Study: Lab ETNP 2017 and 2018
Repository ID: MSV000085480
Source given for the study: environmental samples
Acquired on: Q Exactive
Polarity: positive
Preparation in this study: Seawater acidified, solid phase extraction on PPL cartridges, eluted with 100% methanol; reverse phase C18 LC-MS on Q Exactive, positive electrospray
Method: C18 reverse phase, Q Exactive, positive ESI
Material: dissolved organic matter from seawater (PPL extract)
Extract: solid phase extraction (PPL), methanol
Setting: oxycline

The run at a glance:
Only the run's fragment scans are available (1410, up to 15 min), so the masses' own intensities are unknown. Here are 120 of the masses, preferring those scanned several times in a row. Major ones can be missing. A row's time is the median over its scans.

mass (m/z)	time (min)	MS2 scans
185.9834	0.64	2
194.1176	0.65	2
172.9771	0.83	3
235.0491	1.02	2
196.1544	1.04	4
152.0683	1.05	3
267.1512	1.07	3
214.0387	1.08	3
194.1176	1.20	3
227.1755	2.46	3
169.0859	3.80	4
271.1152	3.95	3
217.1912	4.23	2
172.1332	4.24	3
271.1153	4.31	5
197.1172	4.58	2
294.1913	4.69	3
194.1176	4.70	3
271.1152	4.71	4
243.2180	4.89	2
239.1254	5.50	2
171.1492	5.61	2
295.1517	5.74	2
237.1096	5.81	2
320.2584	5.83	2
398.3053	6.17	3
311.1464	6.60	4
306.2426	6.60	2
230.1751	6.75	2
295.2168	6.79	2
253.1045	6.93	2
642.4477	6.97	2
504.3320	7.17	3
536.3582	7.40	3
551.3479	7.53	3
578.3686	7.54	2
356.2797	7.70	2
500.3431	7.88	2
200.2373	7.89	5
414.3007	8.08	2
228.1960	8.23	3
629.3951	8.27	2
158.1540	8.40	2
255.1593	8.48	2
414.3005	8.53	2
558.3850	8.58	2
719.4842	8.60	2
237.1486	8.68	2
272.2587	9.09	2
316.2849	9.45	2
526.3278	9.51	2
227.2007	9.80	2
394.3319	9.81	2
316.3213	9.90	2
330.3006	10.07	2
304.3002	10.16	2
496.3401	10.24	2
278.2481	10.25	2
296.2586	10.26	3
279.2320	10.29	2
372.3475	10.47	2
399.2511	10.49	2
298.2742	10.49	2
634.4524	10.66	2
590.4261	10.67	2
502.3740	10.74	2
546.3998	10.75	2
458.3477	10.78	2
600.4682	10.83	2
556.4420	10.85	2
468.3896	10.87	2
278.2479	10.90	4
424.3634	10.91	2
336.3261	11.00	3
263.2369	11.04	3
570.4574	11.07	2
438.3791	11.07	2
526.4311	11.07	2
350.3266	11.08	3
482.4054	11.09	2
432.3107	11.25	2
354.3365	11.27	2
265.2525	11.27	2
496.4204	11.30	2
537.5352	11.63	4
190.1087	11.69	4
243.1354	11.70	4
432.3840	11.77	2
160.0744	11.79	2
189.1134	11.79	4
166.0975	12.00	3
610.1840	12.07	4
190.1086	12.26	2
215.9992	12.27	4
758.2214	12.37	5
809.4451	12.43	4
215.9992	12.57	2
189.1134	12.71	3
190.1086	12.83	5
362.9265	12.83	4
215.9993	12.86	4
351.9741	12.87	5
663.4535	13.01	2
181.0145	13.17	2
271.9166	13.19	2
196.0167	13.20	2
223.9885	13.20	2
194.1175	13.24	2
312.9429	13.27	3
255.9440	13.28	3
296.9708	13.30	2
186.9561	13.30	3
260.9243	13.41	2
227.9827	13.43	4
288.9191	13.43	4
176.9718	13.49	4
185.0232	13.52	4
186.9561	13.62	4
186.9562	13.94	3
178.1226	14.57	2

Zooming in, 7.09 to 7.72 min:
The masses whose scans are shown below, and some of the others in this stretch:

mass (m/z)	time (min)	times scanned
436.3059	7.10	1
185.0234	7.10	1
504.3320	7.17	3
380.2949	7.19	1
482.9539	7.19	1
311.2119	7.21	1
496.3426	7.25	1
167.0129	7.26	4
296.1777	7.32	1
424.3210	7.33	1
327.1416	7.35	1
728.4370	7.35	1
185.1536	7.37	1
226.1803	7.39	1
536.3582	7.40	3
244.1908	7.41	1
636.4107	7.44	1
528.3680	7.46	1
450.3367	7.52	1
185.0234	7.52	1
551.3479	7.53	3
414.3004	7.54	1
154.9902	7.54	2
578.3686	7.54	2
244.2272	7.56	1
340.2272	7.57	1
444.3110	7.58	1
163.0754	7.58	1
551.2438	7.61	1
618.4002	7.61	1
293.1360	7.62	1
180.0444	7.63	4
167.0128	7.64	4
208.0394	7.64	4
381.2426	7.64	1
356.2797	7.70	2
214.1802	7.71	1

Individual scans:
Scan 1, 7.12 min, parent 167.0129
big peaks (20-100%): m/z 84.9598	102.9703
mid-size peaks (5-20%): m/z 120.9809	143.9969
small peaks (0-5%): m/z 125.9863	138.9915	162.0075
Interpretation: Reads as inorganic or metal-containing ion.

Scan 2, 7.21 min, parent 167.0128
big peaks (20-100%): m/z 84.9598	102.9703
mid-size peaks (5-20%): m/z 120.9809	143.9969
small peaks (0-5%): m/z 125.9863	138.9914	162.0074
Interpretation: Reads as inorganic or metal-containing ion.

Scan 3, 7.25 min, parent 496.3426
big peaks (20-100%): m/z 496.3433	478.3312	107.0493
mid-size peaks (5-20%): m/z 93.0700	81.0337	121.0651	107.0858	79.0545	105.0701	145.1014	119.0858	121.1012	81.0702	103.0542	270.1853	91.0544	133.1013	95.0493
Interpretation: The ion is C31H46NO4+.
Peak assignments: 496.3433: C31H46NO4+ precursor; 478.3312: C31H44NO3+ loss of H2O; 270.1853: C18H24NO+; 145.1014: C11H13+; 133.1013: C10H13+; 121.1012: C9H13+; 121.0651: C8H9O+; 119.0858: C9H11+; 107.0858: C8H11+; 107.0493: C7H7O+; 105.0701: C8H9+; 103.0542: C8H7+; 95.0493: C6H7O+; 93.0700: C7H9+; 91.0544: C7H7+; 81.0702: C6H9+; 81.0337: C5H5O+; 79.0545: C6H7+

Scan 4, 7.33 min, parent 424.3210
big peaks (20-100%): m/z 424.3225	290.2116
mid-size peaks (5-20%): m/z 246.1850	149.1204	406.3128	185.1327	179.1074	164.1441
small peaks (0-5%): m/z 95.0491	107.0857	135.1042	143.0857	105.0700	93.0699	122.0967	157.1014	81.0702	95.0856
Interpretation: The ion is C28H42NO2+.
Peak assignments: 424.3225: C28H42NO2+ precursor; 290.2116: C18H28NO2+; 246.1850: C16H24NO+; 185.1327: C14H17+; 179.1074: C11H15O2+; 164.1441: C11H18N+; 157.1014: C12H13+; 149.1204: C10H15N+•; 143.0857: C11H11+; 135.1042: C9H13N+•; 122.0967: C8H12N+; 107.0857: C8H11+; 105.0700: C8H9+; 95.0856: C7H11+; 95.0491: C6H7O+; 93.0699: C7H9+; 81.0702: C6H9+

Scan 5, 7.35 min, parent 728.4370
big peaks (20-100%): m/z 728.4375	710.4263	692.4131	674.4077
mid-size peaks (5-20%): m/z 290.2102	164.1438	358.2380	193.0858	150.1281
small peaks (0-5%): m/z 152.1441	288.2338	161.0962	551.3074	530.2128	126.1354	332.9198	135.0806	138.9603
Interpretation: Likely formula C41H61NO10 ([M+H]+, ion C41H62NO10+).
Structure candidates for C41H61NO10 [M+H]+, most likely first: C=C1CCC(O)C2=NCC(C)C(C)CC23CCC(C2C=C(C)C(=O)O2)=C(C)C3C(O)C(C)(O)C(O)CC2CCC3(CCC4(OC(CCC4O)C1)O3)O2 (in silico) 0.05; C=C1CCCC2=NCC(C)C(C)CC23CCC(C(=O)O)=CC3C2OC3(CC4CCCC5(CCC6(OC(CCC6(O)CO)C1)O5)O4)CC(C)C(O)C2O3 (in silico) 0.04; CC1CN=C2CCCC3(CO3)CC3CCC(C)(O)C4(CCC5(CCCC(CC67CC(C)C(O)C(O6)C(O7)C6C=C(C(=O)O)CCC26CC1C)O5)O4)O3 (in silico) 0.03; other 0.88
Peak assignments: 728.4375: C41H62NO10+ precursor; 710.4263: C41H60NO9+ loss of H2O; 674.4077: C41H56NO7+ loss of 3 H2O; 358.2380: C22H32NO3+; 193.0858: C11H13O3+; 164.1438: C11H18N+; 161.0962: C11H13O+; 152.1441: C10H18N+; 150.1281: C10H16N+; 135.0806: C9H11O+

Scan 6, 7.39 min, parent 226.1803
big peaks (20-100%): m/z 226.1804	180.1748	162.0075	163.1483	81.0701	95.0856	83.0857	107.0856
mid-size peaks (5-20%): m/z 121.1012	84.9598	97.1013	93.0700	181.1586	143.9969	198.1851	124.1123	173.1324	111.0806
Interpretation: The ion is C13H24NO2+.
Structure candidates, most likely first: 13-amino-13-oxotridecanoic acid, NC(=O)CCCCCCCCCCCC(=O)O as [M+H-H2O]+ (in silico) 0.07; 12-cyanododecanoic acid, N#CCCCCCCCCCCCC(=O)O as [M+H]+ 0.04; other 0.89
Peak assignments: 226.1804: C13H24NO2+ precursor; 198.1851: C12H24NO+ loss of CO; 181.1586: C12H21O+ loss of CH3NO; 180.1748: C12H22N+ loss of CH2O2; 173.1324: C13H17+ loss of 2 H2O + NH3; 163.1483: C12H19+ loss of CH5NO2; 124.1123: C8H14N+; 121.1012: C9H13+; 111.0806: C7H11O+; 107.0856: C8H11+; 97.1013: C7H13+; 95.0856: C7H11+; 93.0700: C7H9+; 83.0857: C6H11+; 81.0701: C6H9+

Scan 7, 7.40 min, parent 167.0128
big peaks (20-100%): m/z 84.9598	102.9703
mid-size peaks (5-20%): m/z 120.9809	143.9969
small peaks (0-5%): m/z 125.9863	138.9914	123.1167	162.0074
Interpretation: Reads as inorganic or metal-containing ion.

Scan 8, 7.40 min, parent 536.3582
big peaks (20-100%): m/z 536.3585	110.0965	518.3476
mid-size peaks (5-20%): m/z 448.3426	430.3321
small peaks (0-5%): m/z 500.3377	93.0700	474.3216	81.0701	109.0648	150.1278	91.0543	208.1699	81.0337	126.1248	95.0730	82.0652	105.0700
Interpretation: The ion is C30H50NO7+.
Peak assignments: 536.3585: C30H50NO7+ precursor; 518.3476: C30H48NO6+ loss of H2O; 500.3377: C30H46NO5+ loss of 2 H2O; 474.3216: C28H44NO5+ loss of C2H6O2; 448.3426: C27H46NO4+ loss of C3H4O3; 430.3321: C27H44NO3+; 110.0965: C7H12N+; 93.0700: C7H9+

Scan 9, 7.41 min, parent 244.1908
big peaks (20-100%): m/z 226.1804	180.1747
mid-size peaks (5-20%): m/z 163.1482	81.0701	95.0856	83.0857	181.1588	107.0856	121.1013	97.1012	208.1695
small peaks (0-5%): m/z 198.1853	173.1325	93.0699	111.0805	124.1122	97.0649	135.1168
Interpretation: Likely formula C13H25NO3 ([M+H]+, ion C13H26NO3+).
Structure candidates for C13H25NO3 [M+H]+, most likely first: 13-amino-13-oxotridecanoic acid, NC(=O)CCCCCCCCCCCC(=O)O (in silico) 0.21; other 0.79
Peak assignments: 226.1804: C13H24NO2+ loss of H2O; 208.1695: C13H22NO+ loss of 2 H2O; 198.1853: C12H24NO+ loss of CH2O2; 181.1588: C12H21O+ loss of CH5NO2; 180.1747: C12H22N+ loss of CH2O2 + H2O; 163.1482: C12H19+; 121.1013: C9H13+; 107.0856: C8H11+; 97.1012: C7H13+; 95.0856: C7H11+; 83.0857: C6H11+; 81.0701: C6H9+

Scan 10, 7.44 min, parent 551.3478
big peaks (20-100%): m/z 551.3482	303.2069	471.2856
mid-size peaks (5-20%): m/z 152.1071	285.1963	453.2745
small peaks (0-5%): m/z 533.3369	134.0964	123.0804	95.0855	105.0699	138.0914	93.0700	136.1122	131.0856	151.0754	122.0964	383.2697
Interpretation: The ion is C33H47N2O5+.
Peak assignments: 551.3482: C33H47N2O5+ precursor; 533.3369: C33H45N2O4+ loss of H2O; 471.2856: C27H39N2O5+ loss of C6H8; 453.2745: C27H37N2O4+ loss of C6H10O; 303.2069: C18H27N2O2+; 285.1963: C18H25N2O+; 152.1071: C9H14NO+; 138.0914: C8H12NO+; 136.1122: C9H14N+; 134.0964: C9H12N+; 123.0804: C8H11O+; 105.0699: C8H9+; 95.0855: C7H11+; 93.0700: C7H9+

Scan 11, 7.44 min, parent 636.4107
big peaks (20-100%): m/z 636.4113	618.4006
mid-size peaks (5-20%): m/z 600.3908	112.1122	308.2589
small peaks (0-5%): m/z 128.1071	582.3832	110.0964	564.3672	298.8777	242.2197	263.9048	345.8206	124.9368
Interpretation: Best ion formula, uncertain: C35H58NO9+. Another ion of the same compound would help confirm this.
Peak assignments: 636.4113: C35H58NO9+ precursor; 618.4006: C35H56NO8+ loss of H2O; 600.3908: C35H54NO7+ loss of 2 H2O; 564.3672: C35H50NO5+; 308.2589: C19H34NO2+; 128.1071: C7H14NO+; 112.1122: C7H14N+; 110.0964: C7H12N+

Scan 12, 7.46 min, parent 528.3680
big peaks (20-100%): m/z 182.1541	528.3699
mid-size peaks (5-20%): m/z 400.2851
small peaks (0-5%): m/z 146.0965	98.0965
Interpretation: Best ion formula, uncertain: C32H50NO5+.
Peak assignments: 528.3699: C32H50NO5+ precursor; 400.2851: C25H38NO3+; 182.1541: C11H20NO+

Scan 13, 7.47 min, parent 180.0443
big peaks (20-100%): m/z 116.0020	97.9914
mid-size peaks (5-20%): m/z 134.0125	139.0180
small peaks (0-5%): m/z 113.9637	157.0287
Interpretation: Likely calcium adduct ion: CaC6H10N3O+.

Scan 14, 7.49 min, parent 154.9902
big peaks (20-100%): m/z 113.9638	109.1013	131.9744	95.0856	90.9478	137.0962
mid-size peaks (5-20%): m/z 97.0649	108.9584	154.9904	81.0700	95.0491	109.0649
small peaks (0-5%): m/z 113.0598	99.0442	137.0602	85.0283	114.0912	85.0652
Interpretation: Likely iron adduct ion: FeC4H7N2O+.

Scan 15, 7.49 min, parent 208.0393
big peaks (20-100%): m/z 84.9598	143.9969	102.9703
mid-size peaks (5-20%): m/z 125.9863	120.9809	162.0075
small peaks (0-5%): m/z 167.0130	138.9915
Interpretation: Likely calcium adduct ion: CaC7H10N3O2+.

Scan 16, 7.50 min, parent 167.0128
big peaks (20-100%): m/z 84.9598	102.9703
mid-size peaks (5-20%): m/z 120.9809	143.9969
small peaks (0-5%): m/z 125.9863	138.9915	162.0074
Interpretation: Reads as inorganic or metal-containing ion.

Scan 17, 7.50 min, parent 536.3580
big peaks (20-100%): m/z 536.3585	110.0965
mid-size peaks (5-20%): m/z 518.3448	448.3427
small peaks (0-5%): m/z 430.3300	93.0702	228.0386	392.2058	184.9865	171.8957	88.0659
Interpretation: Likely formula C30H49NO7 ([M+H]+, ion C30H50NO7+).
Peak assignments: 536.3585: C30H50NO7+ precursor; 448.3427: C27H46NO4+ loss of C3H4O3; 392.2058: C21H30NO6+; 110.0965: C7H12N+; 93.0702: C7H9+

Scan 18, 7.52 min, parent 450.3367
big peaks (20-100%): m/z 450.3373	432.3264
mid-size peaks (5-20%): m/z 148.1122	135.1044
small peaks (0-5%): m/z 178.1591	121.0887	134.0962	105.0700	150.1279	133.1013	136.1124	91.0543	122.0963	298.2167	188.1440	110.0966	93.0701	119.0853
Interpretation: Best ion formula, uncertain: C30H44NO2+.
Peak assignments: 450.3373: C30H44NO2+ precursor; 432.3264: C30H42NO+ loss of H2O; 298.2167: C20H28NO+; 188.1440: C13H18N+; 178.1591: C12H20N+; 150.1279: C10H16N+; 148.1122: C10H14N+; 136.1124: C9H14N+; 135.1044: C9H13N+•; 134.0962: C9H12N+; 133.1013: C10H13+; 122.0963: C8H12N+; 119.0853: C9H11+; 110.0966: C7H12N+; 105.0700: C8H9+; 93.0701: C7H9+; 91.0543: C7H7+

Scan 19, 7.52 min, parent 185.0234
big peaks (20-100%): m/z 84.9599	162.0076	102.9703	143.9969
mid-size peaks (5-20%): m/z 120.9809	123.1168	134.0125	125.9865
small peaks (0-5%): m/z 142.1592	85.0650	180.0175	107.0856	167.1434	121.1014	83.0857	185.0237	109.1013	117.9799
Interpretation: Likely calcium adduct ion: CaC5H9N2O3+.

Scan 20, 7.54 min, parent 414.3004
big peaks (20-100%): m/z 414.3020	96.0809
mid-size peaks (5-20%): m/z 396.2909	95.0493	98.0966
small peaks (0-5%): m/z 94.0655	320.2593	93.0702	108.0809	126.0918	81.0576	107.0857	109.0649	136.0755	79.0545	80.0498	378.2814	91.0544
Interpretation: The ion is C26H40NO3+.
Peak assignments: 414.3020: C26H40NO3+ precursor; 396.2909: C26H38NO2+ loss of H2O; 320.2593: C20H34NO2+ loss of C6H6O; 108.0809: C7H10N+; 98.0966: C6H12N+; 96.0809: C6H10N+; 95.0493: C6H7O+; 94.0655: C6H8N+; 93.0702: C7H9+

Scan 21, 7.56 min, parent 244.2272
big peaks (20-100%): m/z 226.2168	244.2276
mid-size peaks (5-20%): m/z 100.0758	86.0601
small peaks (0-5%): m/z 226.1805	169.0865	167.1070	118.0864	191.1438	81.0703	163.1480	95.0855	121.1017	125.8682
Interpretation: Likely formula C14H29NO2 ([M+H]+, ion C14H30NO2+).
Peak assignments: 244.2276: C14H30NO2+ precursor; 226.2168: C14H28NO+ loss of H2O; 100.0758: C5H10NO+; 86.0601: C4H8NO+

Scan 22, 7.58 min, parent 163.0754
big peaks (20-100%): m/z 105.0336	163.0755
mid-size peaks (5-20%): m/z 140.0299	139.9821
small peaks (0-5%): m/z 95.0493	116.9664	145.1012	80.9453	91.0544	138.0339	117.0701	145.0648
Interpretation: The ion is C10H11O2+.
Structure candidates, most likely first: 3-hydroxypropyl benzoate, O=C(OCCCO)c1ccccc1 as [M+H-H2O]+ 0.04; Benzoylacetone, CC(=O)CC(=O)c1ccccc1 as [M+H]+ 0.04; Allyl benzoate, C=CCOC(=O)c1ccccc1 as [M+H]+ 0.04; other 0.88
Peak assignments: 163.0755: C10H11O2+ precursor; 105.0336: C7H5O+ loss of C3H6O; 95.0493: C6H7O+ loss of C4H4O

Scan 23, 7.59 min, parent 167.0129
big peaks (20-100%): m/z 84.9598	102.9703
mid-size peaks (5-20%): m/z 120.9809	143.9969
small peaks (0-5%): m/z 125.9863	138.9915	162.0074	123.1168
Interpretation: Reads as inorganic or metal-containing ion.

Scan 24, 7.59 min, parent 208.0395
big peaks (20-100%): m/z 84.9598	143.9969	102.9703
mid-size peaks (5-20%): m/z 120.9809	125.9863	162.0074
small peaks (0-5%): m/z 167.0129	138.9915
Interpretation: Likely calcium adduct ion: CaC7H10N3O2+.

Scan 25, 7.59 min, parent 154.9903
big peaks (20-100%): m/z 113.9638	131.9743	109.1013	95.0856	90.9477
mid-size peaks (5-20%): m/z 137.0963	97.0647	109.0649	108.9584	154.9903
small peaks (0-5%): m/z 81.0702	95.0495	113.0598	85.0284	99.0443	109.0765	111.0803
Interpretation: Likely iron adduct ion: FeC4H7N2O+.

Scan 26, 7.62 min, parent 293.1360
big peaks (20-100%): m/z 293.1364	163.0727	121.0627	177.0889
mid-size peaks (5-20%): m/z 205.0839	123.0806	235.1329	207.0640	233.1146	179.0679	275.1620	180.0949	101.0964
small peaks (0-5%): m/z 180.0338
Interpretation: Likely formula C14H22O5 ([M+Na]+, ion C14H22NaO5+).
Peak assignments: 293.1364: C14H22NaO5+ precursor; 235.1329: C14H19O3+; 233.1146: C12H18NaO3+ loss of C2H4O2; 205.0839: C10H14NaO3+ loss of C4H8O2; 179.0679: C8H12NaO3+; 177.0889: C9H14NaO2+; 163.0727: C8H12NaO2+; 123.0806: C8H11O+; 121.0627: C6H10NaO+; 101.0964: C6H13O+

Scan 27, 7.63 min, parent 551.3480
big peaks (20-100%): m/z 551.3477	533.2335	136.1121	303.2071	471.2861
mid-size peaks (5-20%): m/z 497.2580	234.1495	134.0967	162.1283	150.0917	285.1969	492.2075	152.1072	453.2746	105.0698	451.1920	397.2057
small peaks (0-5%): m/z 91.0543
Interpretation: The ion is C33H47N2O5+. A better scan would help confirm this.
Peak assignments: 551.3477: C33H47N2O5+ precursor; 471.2861: C27H39N2O5+ loss of C6H8; 453.2746: C27H37N2O4+ loss of C6H10O; 303.2071: C18H27N2O2+; 285.1969: C18H25N2O+; 234.1495: C14H20NO2+; 162.1283: C11H16N+; 152.1072: C9H14NO+; 150.0917: C9H12NO+; 136.1121: C9H14N+; 134.0967: C9H12N+; 105.0698: C8H9+; 91.0543: C7H7+

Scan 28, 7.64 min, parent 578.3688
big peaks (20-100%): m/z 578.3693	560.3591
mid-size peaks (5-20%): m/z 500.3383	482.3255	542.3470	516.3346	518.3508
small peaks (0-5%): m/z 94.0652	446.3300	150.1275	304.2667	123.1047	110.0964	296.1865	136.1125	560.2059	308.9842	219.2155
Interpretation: Best ion formula, uncertain: C32H52NO8+.
Peak assignments: 578.3693: C32H52NO8+ precursor; 560.3591: C32H50NO7+ loss of H2O; 542.3470: C32H48NO6+ loss of 2 H2O; 500.3383: C30H46NO5+ loss of C2H6O3; 482.3255: C30H44NO4+; 296.1865: C16H26NO4+; 150.1275: C10H16N+; 136.1125: C9H14N+; 110.0964: C7H12N+; 94.0652: C6H8N+

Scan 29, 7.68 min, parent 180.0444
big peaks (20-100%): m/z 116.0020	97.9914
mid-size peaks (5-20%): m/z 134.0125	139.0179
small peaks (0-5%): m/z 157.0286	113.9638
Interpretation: Likely calcium adduct ion: CaC6H10N3O+.

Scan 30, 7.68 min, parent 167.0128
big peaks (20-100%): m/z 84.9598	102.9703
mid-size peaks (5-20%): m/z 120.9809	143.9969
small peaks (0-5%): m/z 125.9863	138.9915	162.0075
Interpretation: Reads as inorganic or metal-containing ion.

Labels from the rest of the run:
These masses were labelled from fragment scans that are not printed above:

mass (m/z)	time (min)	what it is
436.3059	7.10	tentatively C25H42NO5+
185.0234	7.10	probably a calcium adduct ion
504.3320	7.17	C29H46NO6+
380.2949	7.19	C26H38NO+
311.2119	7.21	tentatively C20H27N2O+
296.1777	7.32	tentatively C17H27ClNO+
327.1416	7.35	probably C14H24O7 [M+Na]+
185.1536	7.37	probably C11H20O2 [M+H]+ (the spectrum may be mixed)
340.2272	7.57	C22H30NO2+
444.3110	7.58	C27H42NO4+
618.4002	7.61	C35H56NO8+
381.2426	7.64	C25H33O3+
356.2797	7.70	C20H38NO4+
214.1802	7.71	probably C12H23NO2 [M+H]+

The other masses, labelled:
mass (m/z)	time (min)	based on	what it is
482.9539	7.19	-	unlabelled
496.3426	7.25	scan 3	C31H46NO4+
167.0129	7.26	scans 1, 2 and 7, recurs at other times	probably an inorganic or metal-containing ion (perhaps background, or a peak's tail)
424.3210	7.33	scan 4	C28H42NO2+
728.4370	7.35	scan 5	probably C41H61NO10 [M+H]+
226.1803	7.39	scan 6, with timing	probably [M+H-H2O]+ of the molecule that gives 244.1908 (C13H25NO3)
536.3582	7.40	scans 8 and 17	probably C30H49NO7 [M+H]+
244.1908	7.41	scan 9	probably C13H25NO3 [M+H]+
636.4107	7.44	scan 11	tentatively C35H58NO9+
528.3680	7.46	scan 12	tentatively C32H50NO5+
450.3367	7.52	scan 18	tentatively C30H44NO2+
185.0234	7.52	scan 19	probably a calcium adduct ion
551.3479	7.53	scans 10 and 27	C33H47N2O5+
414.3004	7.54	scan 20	C26H40NO3+
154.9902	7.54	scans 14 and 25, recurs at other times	probably an iron adduct ion (perhaps background, or a peak's tail)
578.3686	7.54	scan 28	tentatively C32H52NO8+
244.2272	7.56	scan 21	probably C14H29NO2 [M+H]+
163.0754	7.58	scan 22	C10H11O2+
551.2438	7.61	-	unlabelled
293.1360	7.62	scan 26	probably C14H22O5 [M+Na]+
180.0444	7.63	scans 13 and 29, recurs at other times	probably a calcium adduct ion (perhaps background, or a peak's tail)
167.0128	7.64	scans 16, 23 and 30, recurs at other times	probably an inorganic or metal-containing ion (perhaps background, or a peak's tail)
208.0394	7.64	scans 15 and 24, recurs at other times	probably a calcium adduct ion (perhaps background, or a peak's tail)

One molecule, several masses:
- At 7.41 min, 2 masses probably come from one molecule, C13H25NO3: 244.1908 [M+H]+ and 226.1803 [M+H-H2O]+.